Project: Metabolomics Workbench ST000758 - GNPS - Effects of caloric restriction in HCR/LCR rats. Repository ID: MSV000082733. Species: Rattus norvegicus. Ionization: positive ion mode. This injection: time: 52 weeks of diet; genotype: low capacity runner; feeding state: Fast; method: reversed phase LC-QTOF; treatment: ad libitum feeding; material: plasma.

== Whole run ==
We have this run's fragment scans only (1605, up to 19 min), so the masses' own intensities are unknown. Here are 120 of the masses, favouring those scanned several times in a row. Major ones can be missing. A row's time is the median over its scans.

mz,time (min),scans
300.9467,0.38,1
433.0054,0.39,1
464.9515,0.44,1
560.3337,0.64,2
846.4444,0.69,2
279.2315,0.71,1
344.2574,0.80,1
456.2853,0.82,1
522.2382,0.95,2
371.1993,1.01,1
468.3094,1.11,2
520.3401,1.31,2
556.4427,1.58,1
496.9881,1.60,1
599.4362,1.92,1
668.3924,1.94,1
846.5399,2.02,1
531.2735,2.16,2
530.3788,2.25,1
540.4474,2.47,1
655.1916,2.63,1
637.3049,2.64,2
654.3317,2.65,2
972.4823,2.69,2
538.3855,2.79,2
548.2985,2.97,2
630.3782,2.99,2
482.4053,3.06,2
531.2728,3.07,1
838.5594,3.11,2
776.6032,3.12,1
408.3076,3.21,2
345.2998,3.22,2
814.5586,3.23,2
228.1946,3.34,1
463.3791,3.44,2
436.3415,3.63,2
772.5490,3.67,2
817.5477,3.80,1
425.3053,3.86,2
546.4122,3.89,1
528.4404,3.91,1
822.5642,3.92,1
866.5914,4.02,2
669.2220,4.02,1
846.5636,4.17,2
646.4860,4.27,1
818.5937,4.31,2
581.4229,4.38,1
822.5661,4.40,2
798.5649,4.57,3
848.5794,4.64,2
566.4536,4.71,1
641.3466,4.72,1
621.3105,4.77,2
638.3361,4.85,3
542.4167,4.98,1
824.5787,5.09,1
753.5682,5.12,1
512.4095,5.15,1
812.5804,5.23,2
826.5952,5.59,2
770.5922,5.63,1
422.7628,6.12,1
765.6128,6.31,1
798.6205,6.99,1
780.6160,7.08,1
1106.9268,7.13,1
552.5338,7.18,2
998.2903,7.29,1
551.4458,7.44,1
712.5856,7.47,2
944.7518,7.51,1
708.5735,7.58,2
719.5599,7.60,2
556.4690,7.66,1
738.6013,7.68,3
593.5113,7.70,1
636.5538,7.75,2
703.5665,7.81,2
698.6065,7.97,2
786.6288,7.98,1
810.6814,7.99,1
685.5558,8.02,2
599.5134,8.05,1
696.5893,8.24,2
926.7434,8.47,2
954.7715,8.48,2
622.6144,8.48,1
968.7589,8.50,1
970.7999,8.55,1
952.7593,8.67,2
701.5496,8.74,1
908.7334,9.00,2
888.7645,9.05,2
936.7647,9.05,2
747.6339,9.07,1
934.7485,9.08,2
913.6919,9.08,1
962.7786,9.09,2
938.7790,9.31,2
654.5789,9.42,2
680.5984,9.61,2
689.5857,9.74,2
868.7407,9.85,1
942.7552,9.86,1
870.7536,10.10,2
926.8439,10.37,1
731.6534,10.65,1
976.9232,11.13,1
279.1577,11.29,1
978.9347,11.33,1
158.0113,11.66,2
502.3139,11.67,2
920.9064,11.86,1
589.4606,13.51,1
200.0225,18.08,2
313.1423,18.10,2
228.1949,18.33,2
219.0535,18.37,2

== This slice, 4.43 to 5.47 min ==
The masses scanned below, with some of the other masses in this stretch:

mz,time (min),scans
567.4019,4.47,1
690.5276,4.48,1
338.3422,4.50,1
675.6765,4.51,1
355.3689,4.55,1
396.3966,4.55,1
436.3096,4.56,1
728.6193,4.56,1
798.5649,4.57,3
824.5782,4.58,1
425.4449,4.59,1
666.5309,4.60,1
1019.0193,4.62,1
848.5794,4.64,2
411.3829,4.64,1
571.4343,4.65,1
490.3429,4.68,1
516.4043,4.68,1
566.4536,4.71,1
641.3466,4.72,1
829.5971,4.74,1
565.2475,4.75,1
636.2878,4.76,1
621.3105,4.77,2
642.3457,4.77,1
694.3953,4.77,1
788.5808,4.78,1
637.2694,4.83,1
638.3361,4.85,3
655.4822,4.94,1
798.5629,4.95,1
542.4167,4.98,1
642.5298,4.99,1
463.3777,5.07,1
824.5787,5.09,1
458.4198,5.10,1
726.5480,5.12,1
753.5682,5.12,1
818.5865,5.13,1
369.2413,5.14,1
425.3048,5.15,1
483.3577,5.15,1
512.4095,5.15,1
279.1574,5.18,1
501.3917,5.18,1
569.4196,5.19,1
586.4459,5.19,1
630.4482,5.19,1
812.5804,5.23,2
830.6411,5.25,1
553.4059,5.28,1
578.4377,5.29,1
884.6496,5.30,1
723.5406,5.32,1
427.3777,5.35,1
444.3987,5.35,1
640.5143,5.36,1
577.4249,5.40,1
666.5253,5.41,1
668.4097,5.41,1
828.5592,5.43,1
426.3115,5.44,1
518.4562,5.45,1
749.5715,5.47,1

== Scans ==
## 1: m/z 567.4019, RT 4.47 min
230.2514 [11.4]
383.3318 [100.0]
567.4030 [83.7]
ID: Tentative composition C34H56NaO5+. This ion alone may not settle the call.
Peak assignments:
- 383.3318 C27H43O+ (loss of C7H13NaO4)
- 567.4030 C34H56NaO5+ (precursor)

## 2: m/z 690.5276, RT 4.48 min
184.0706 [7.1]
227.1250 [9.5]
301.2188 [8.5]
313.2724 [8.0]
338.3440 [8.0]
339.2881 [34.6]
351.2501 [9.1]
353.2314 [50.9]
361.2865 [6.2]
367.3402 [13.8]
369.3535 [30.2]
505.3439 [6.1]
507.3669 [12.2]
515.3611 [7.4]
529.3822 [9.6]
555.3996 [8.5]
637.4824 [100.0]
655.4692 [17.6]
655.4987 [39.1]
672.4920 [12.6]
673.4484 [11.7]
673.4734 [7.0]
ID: Tentative composition C41H72NO7+.
Peak assignments:
- 313.2724 C19H37O3+
- 338.3440 C22H44NO+
- 339.2881 C21H39O3+
- 353.2314 C20H33O5+
- 369.3535 C27H45+
- 507.3669 C30H51O6+ (loss of C11H21NO)
- 637.4824 C41H65O5+ (loss of 2 H2O + NH3)
- 672.4920 C41H68O7+•

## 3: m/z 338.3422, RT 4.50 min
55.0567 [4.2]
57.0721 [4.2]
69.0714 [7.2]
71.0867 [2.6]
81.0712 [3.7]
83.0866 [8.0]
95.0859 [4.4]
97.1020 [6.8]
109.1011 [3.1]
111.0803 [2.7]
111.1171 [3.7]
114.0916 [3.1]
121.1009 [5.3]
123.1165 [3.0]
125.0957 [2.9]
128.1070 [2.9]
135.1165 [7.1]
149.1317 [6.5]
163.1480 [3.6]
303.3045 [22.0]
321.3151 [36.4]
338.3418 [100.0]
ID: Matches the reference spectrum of FA 22:1 amide: C22H43NO, ion [M+H]+.
Peak assignments:
- 71.0867 C5H11+
- 83.0866 C6H11+
- 95.0859 C7H11+
- 97.1020 C7H13+
- 109.1011 C8H13+
- 111.0803 C7H11O+
- 111.1171 C8H15+
- 114.0916 C6H12NO+
- 121.1009 C9H13+
- 123.1165 C9H15+
- 125.0957 C8H13O+
- 128.1070 C7H14NO+
- 135.1165 C10H15+
- 149.1317 C11H17+
- 163.1480 C12H19+
- 303.3045 C22H39+ (loss of H2O + NH3)
- 321.3151 C22H41O+ (loss of NH3)
- 338.3418 C22H44NO+ (precursor)

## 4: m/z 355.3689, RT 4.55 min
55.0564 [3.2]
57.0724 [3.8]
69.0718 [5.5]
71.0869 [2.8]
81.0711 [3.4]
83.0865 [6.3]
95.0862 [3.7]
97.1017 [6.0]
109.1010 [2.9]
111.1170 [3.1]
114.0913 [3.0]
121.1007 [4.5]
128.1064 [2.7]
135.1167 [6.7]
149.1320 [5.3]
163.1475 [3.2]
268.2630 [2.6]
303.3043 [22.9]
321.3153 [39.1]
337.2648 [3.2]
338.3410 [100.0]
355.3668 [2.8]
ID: Appears at about the same time as scan 3, and together they fit one molecule, C22H43NO, as [M+H]+ there and [M+NH4]+ here. So this ion is probably C22H47N2O+.
Peak assignments:
- 83.0865 C6H11+
- 97.1017 C7H13+
- 121.1007 C9H13+
- 135.1167 C10H15+
- 149.1320 C11H17+
- 338.3410 C22H44NO+ (loss of NH3)
- 355.3668 C22H47N2O+ (precursor)

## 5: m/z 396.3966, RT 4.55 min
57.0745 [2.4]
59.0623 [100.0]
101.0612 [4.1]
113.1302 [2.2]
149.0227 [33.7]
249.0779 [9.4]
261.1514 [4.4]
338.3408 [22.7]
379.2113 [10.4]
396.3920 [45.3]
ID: Tentative composition C24H50N3O+. This ion alone may not settle the call. Some main peaks are unassigned, so the spectrum may be mixed.

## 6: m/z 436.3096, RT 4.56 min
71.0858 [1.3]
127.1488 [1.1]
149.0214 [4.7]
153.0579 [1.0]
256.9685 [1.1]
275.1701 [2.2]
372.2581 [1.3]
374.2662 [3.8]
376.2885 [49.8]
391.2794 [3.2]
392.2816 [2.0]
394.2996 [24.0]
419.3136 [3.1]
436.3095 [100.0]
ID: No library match. No formula scored well. Neutral losses: C2H2O to 394.2996, C2H4O2 to 376.2885.

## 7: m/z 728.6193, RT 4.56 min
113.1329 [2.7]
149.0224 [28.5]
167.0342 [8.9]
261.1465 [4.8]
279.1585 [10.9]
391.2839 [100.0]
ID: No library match. Formula candidates: C46H82NO5+, score 0.72. If right, neutral C46H78O5, [M+NH4]+. Under C46H82NO5+: fragments: 391.2839 C24H39O4+, 279.1585 C16H23O4+, 167.0342 C8H7O4+, 149.0224 C8H5O3+.

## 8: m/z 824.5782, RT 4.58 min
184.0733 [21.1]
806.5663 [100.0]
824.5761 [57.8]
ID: A weak lead: PC O-38:6;O2, C46H82NO9P, [M+H]+.
Peak assignments:
- 184.0733 C5H15NO4P+
- 806.5663 C46H81NO8P+ (loss of H2O)
- 824.5761 C46H83NO9P+ (precursor)

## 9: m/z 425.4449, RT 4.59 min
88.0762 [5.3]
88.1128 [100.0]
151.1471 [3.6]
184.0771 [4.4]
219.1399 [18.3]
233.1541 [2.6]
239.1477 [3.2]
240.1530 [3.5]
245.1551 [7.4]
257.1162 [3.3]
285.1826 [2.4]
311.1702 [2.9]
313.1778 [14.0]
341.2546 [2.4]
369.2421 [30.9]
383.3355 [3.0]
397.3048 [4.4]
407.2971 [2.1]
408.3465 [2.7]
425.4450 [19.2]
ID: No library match. No formula scored well. Low-mass fragments fit 88.1128 C5H14N+, 88.0762 C4H10NO+.

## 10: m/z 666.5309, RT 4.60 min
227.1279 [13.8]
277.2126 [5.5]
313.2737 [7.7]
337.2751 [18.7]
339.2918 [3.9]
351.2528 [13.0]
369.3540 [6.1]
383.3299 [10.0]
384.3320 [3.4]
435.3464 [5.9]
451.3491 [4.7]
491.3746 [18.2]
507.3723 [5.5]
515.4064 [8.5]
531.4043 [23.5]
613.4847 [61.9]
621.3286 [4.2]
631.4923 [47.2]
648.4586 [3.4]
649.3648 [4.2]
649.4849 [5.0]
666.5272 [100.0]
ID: Tentative composition C39H72NO7+.
Peak assignments:
- 227.1279 C12H19O4+
- 313.2737 C19H37O3+
- 337.2751 C21H37O3+
- 351.2528 C21H35O4+
- 369.3540 C27H45+
- 435.3464 C27H47O4+
- 491.3746 C30H51O5+ (loss of C9H21NO2)
- 613.4847 C39H65O5+ (loss of 2 H2O + NH3)
- 631.4923 C39H67O6+ (loss of H2O + NH3)
- 666.5272 C39H72NO7+ (precursor)

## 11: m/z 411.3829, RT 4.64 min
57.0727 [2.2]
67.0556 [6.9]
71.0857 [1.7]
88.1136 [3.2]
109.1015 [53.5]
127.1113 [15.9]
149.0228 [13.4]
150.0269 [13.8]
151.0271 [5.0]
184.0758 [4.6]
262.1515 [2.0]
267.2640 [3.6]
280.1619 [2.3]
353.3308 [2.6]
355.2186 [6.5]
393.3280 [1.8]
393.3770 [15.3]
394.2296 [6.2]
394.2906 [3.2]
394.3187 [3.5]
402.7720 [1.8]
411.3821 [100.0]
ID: Tentative composition C26H51O3+. This scan alone may not settle the call.
Peak assignments:
- 109.1015 C8H13+
- 127.1113 C8H15O+
- 411.3821 C26H51O3+ (precursor)
Ranked candidates for C26H50O3 [M+H]+:
- 6-(oxiran-2-yl)hexyl octadecanoate, CCCCCCCCCCCCCCCCCC(=O)OCCCCCCC1CO1: 0.07
- 5-(6-oxotridecan-5-yloxy)tridecan-6-one, CCCCCCCC(=O)C(CCCC)OC(CCCC)C(=O)CCCCCCC: 0.03
- other: 0.90

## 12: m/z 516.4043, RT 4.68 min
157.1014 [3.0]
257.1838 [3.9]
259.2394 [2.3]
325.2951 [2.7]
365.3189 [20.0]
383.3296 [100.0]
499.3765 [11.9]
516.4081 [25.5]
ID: Ion formula C32H54NO4+; adduct and structure open. Likely class: Steroids and steroid derivatives.
Peak assignments:
- 365.3189 C27H41+ (loss of C5H13NO4)
- 383.3296 C27H43O+ (loss of C5H11NO3)
- 499.3765 C32H51O4+ (loss of NH3)
- 516.4081 C32H54NO4+ (precursor)

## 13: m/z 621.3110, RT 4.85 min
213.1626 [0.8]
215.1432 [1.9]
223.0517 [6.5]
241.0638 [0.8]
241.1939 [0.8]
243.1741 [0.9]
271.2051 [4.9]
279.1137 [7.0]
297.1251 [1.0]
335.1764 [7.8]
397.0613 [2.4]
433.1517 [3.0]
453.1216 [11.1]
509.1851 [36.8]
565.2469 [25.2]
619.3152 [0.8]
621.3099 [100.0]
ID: Ion C33H51O7P2+, likely [M+H]+ of C33H50O7P2; structure open.
Peak assignments:
- 215.1432 C15H19O+
- 223.0517 C11H12O3P+
- 271.2051 C19H27O+
- 397.0613 C17H19O7P2+
- 433.1517 C19H31O7P2+ (loss of C14H20)
- 453.1216 C21H27O7P2+ (loss of C12H24)
- 509.1851 C25H35O7P2+ (loss of C8H16)
- 565.2469 C29H43O7P2+ (loss of C4H8)
- 621.3099 C33H51O7P2+ (precursor)

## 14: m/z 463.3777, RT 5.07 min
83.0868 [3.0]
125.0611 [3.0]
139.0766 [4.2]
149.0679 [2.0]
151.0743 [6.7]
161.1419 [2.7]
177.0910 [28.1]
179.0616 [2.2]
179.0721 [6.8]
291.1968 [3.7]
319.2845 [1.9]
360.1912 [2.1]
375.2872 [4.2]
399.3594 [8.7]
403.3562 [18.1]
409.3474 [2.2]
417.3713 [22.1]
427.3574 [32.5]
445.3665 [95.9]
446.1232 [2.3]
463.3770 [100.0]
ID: Ion formula C29H51O4+; adduct and structure open.
Peak assignments:
- 139.0766 C8H11O2+
- 177.0910 C11H13O2+
- 375.2872 C24H39O3+ (loss of C5H12O)
- 403.3562 C27H47O2+ (loss of C2H4O2)
- 417.3713 C28H49O2+ (loss of CH2O2)
- 427.3574 C29H47O2+ (loss of 2 H2O)
- 445.3665 C29H49O3+ (loss of H2O)
- 463.3770 C29H51O4+ (precursor)

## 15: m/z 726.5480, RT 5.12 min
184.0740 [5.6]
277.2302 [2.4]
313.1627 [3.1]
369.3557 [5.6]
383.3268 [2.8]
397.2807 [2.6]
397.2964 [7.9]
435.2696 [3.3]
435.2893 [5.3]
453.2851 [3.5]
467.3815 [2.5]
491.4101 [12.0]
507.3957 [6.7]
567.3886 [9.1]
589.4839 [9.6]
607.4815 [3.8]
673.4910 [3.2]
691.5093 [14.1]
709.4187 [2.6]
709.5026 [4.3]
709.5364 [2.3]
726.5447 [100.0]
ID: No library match. No formula scored well. Neutral losses: H2O + NH3 to 691.5093.

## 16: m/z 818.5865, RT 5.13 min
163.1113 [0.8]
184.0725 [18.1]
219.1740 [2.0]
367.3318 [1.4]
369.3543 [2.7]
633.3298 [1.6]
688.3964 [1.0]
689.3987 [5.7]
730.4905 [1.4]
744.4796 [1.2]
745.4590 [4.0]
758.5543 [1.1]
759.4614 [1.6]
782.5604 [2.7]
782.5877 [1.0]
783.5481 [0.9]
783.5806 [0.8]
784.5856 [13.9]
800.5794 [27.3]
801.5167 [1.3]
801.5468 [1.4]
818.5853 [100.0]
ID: A weak lead: PC 36:2;O2, C44H84NO10P, [M+H]+.
Peak assignments:
- 184.0725 C5H15NO4P+
- 219.1740 C15H23O+
- 369.3543 C27H45+
- 800.5794 C44H83NO9P+ (loss of H2O)
- 818.5853 C44H85NO10P+ (precursor)

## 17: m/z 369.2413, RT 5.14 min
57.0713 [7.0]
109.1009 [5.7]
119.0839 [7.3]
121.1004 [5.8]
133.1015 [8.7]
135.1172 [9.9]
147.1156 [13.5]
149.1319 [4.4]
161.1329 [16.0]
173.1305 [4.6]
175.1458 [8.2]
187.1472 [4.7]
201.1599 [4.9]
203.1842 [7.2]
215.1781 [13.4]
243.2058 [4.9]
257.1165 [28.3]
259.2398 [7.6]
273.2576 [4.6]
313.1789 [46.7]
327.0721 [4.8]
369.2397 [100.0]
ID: Tentative composition C22H34NaO3+. This scan alone may not settle the call.
Peak assignments:
- 109.1009 C8H13+
- 121.1004 C9H13+
- 133.1015 C10H13+
- 135.1172 C10H15+
- 149.1319 C11H17+
- 161.1329 C12H17+
- 257.1165 C14H18NaO3+ (loss of C8H16)
- 273.2576 C20H33+ (loss of C2HNaO3)
- 313.1789 C18H26NaO3+ (loss of C4H8)
- 369.2397 C22H34NaO3+ (precursor)

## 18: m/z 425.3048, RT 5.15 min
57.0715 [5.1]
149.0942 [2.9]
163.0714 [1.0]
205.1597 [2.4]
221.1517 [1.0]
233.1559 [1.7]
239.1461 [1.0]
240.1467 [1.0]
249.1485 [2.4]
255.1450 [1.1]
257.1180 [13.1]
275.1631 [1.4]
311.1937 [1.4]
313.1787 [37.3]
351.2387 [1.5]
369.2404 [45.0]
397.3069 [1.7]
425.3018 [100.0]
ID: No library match. Formula candidates: C28H41O3+, score 0.69. Under C28H41O3+: fragments: 369.2404 C24H33O3+, 313.1787 C20H25O3+, 257.1180 C16H17O3+, 249.1485 C15H21O3+, 205.1597 C14H21O+.

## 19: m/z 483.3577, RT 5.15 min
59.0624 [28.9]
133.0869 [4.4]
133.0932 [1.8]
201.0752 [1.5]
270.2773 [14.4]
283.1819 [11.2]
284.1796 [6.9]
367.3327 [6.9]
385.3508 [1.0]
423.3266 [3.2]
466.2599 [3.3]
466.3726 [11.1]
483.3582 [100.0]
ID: Tentative composition C30H47N2O3+. This ion alone may not settle the call.

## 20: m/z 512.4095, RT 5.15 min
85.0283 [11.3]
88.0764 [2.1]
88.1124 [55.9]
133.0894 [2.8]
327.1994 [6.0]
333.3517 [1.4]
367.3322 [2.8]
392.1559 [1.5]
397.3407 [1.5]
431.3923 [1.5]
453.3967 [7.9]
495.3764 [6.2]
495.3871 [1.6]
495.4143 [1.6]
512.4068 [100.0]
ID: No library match. Formula candidates: C33H54NO3+, score 0.58. If right, neutral C33H53NO3, [M+H]+. Under C33H54NO3+: peaks explained: 88.1124 C5H14N+, 85.0283 C4H5O2+.

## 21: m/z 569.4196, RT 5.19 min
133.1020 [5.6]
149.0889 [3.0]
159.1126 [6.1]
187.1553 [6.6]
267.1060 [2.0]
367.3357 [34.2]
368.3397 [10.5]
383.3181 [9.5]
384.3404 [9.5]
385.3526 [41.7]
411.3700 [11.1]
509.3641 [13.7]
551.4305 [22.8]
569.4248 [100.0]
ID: Ion formula C36H57O5+; adduct and structure open. This ion alone may not settle the call.

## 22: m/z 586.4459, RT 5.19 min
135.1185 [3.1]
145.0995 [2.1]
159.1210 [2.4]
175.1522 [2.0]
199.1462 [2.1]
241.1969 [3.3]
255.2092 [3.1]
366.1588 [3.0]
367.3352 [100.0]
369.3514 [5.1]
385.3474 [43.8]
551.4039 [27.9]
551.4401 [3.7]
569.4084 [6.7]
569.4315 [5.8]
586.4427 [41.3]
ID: Ion C36H60NO5+, likely [M+NH4]+ of C36H56O5; structure open.
Peak assignments:
- 367.3352 C27H43+
- 369.3514 C27H45+
- 385.3474 C27H45O+
- 586.4427 C36H60NO5+ (precursor)

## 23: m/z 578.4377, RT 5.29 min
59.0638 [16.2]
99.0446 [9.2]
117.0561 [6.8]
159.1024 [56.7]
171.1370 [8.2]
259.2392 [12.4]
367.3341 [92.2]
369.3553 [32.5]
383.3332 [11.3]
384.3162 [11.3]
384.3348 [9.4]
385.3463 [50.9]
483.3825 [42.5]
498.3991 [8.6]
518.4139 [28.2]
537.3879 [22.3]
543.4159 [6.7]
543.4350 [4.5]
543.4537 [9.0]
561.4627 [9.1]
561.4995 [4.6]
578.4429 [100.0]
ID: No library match. No formula scored well. Low-mass fragments fit 159.1024 C8H15O3+, 99.0446 C5H7O2+.

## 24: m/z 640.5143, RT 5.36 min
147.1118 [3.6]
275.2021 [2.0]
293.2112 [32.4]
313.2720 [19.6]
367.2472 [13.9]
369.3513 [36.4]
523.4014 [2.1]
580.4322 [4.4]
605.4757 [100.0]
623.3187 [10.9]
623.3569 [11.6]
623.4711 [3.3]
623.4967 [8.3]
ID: Tentative composition C37H70NO7+.
Peak assignments:
- 293.2112 C18H29O3+
- 313.2720 C19H37O3+
- 367.2472 C21H35O5+
- 605.4757 C37H65O6+ (loss of H2O + NH3)

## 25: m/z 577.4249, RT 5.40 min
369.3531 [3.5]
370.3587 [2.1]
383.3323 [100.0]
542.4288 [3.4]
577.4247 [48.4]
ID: Tentative composition C38H57O4+.
Peak assignments:
- 383.3323 C27H43O+ (loss of C11H14O3)
- 577.4247 C38H57O4+ (precursor)

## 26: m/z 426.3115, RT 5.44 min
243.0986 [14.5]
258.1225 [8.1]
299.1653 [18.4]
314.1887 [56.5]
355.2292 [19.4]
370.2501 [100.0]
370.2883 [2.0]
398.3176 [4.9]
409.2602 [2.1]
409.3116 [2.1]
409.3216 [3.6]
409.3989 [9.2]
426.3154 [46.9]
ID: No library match. Formula candidates: C26H40N3O2+, score 0.23. Neutral losses: C4H8 to 370.2501.

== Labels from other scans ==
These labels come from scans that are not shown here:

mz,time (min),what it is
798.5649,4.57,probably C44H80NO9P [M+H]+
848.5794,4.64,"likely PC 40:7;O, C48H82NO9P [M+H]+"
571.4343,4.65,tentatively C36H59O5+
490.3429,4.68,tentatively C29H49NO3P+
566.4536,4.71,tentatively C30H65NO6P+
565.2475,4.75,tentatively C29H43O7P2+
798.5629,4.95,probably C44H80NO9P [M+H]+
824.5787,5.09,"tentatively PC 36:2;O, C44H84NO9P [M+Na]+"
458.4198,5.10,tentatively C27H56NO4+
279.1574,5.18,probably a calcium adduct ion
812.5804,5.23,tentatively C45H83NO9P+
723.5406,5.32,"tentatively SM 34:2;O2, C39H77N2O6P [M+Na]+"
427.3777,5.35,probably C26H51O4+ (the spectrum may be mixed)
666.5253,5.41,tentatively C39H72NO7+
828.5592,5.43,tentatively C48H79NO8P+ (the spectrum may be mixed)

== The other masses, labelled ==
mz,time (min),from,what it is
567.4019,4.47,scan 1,tentatively C34H56NaO5+
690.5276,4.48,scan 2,tentatively C41H72NO7+
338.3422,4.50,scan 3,"putatively FA 22:1 amide, C22H43NO [M+H]+, usually a lab contaminant"
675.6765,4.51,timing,"probably [2M+H]+ of the molecule that gives 338.3422 (putatively FA 22:1 amide), usually a lab contaminant"
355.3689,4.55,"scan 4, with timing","probably [M+NH4]+ of the molecule that gives 338.3422 (putatively FA 22:1 amide), usually a lab contaminant"
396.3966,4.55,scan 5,tentatively C24H50N3O+ (the spectrum may be mixed)
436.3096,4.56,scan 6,unlabelled
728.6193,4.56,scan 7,unlabelled
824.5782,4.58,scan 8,"tentatively PC O-38:6;O2, C46H82NO9P [M+H]+"
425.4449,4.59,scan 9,unlabelled
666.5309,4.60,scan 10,tentatively C39H72NO7+
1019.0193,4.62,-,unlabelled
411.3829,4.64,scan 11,tentatively C26H51O3+
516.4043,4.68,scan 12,C32H54NO4+
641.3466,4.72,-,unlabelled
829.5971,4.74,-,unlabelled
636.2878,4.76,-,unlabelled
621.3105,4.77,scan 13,probably C33H50O7P2 [M+H]+
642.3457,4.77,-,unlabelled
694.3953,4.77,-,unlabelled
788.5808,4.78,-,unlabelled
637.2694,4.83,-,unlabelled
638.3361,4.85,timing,probably [M+NH4]+ of the molecule that gives 621.3105 (C33H50O7P2)
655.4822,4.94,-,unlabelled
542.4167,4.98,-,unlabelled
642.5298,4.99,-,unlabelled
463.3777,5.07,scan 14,C29H51O4+
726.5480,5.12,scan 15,unlabelled
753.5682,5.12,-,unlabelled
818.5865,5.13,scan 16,"tentatively PC 36:2;O2, C44H84NO10P [M+H]+"
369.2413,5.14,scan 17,tentatively C22H34NaO3+
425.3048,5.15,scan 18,unlabelled
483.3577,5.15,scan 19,tentatively C30H47N2O3+
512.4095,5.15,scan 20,unlabelled
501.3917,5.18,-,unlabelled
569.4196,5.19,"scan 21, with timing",probably [M+H]+ of the molecule that gives 586.4459 (C36H56O5)
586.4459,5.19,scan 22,probably C36H56O5 [M+NH4]+
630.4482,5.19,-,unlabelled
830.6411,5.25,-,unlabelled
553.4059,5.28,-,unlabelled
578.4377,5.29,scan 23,unlabelled
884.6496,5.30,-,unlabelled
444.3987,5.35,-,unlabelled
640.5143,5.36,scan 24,tentatively C37H70NO7+
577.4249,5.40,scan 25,tentatively C38H57O4+
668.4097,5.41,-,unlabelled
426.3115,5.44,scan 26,unlabelled
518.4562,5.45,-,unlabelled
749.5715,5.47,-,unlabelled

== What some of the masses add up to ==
- At 4.50 min, 3 masses probably come from one molecule, putatively FA 22:1 amide (C22H43NO), usually a lab contaminant: 338.3422 [M+H]+, 355.3689 [M+NH4]+ and 675.6765 [2M+H]+.
- At 4.77 min, 2 masses probably come from one molecule, C33H50O7P2: 621.3105 [M+H]+ and 638.3361 [M+NH4]+.
- At 5.19 min, 2 masses probably come from one molecule, C36H56O5: 586.4459 [M+NH4]+ and 569.4196 [M+H]+.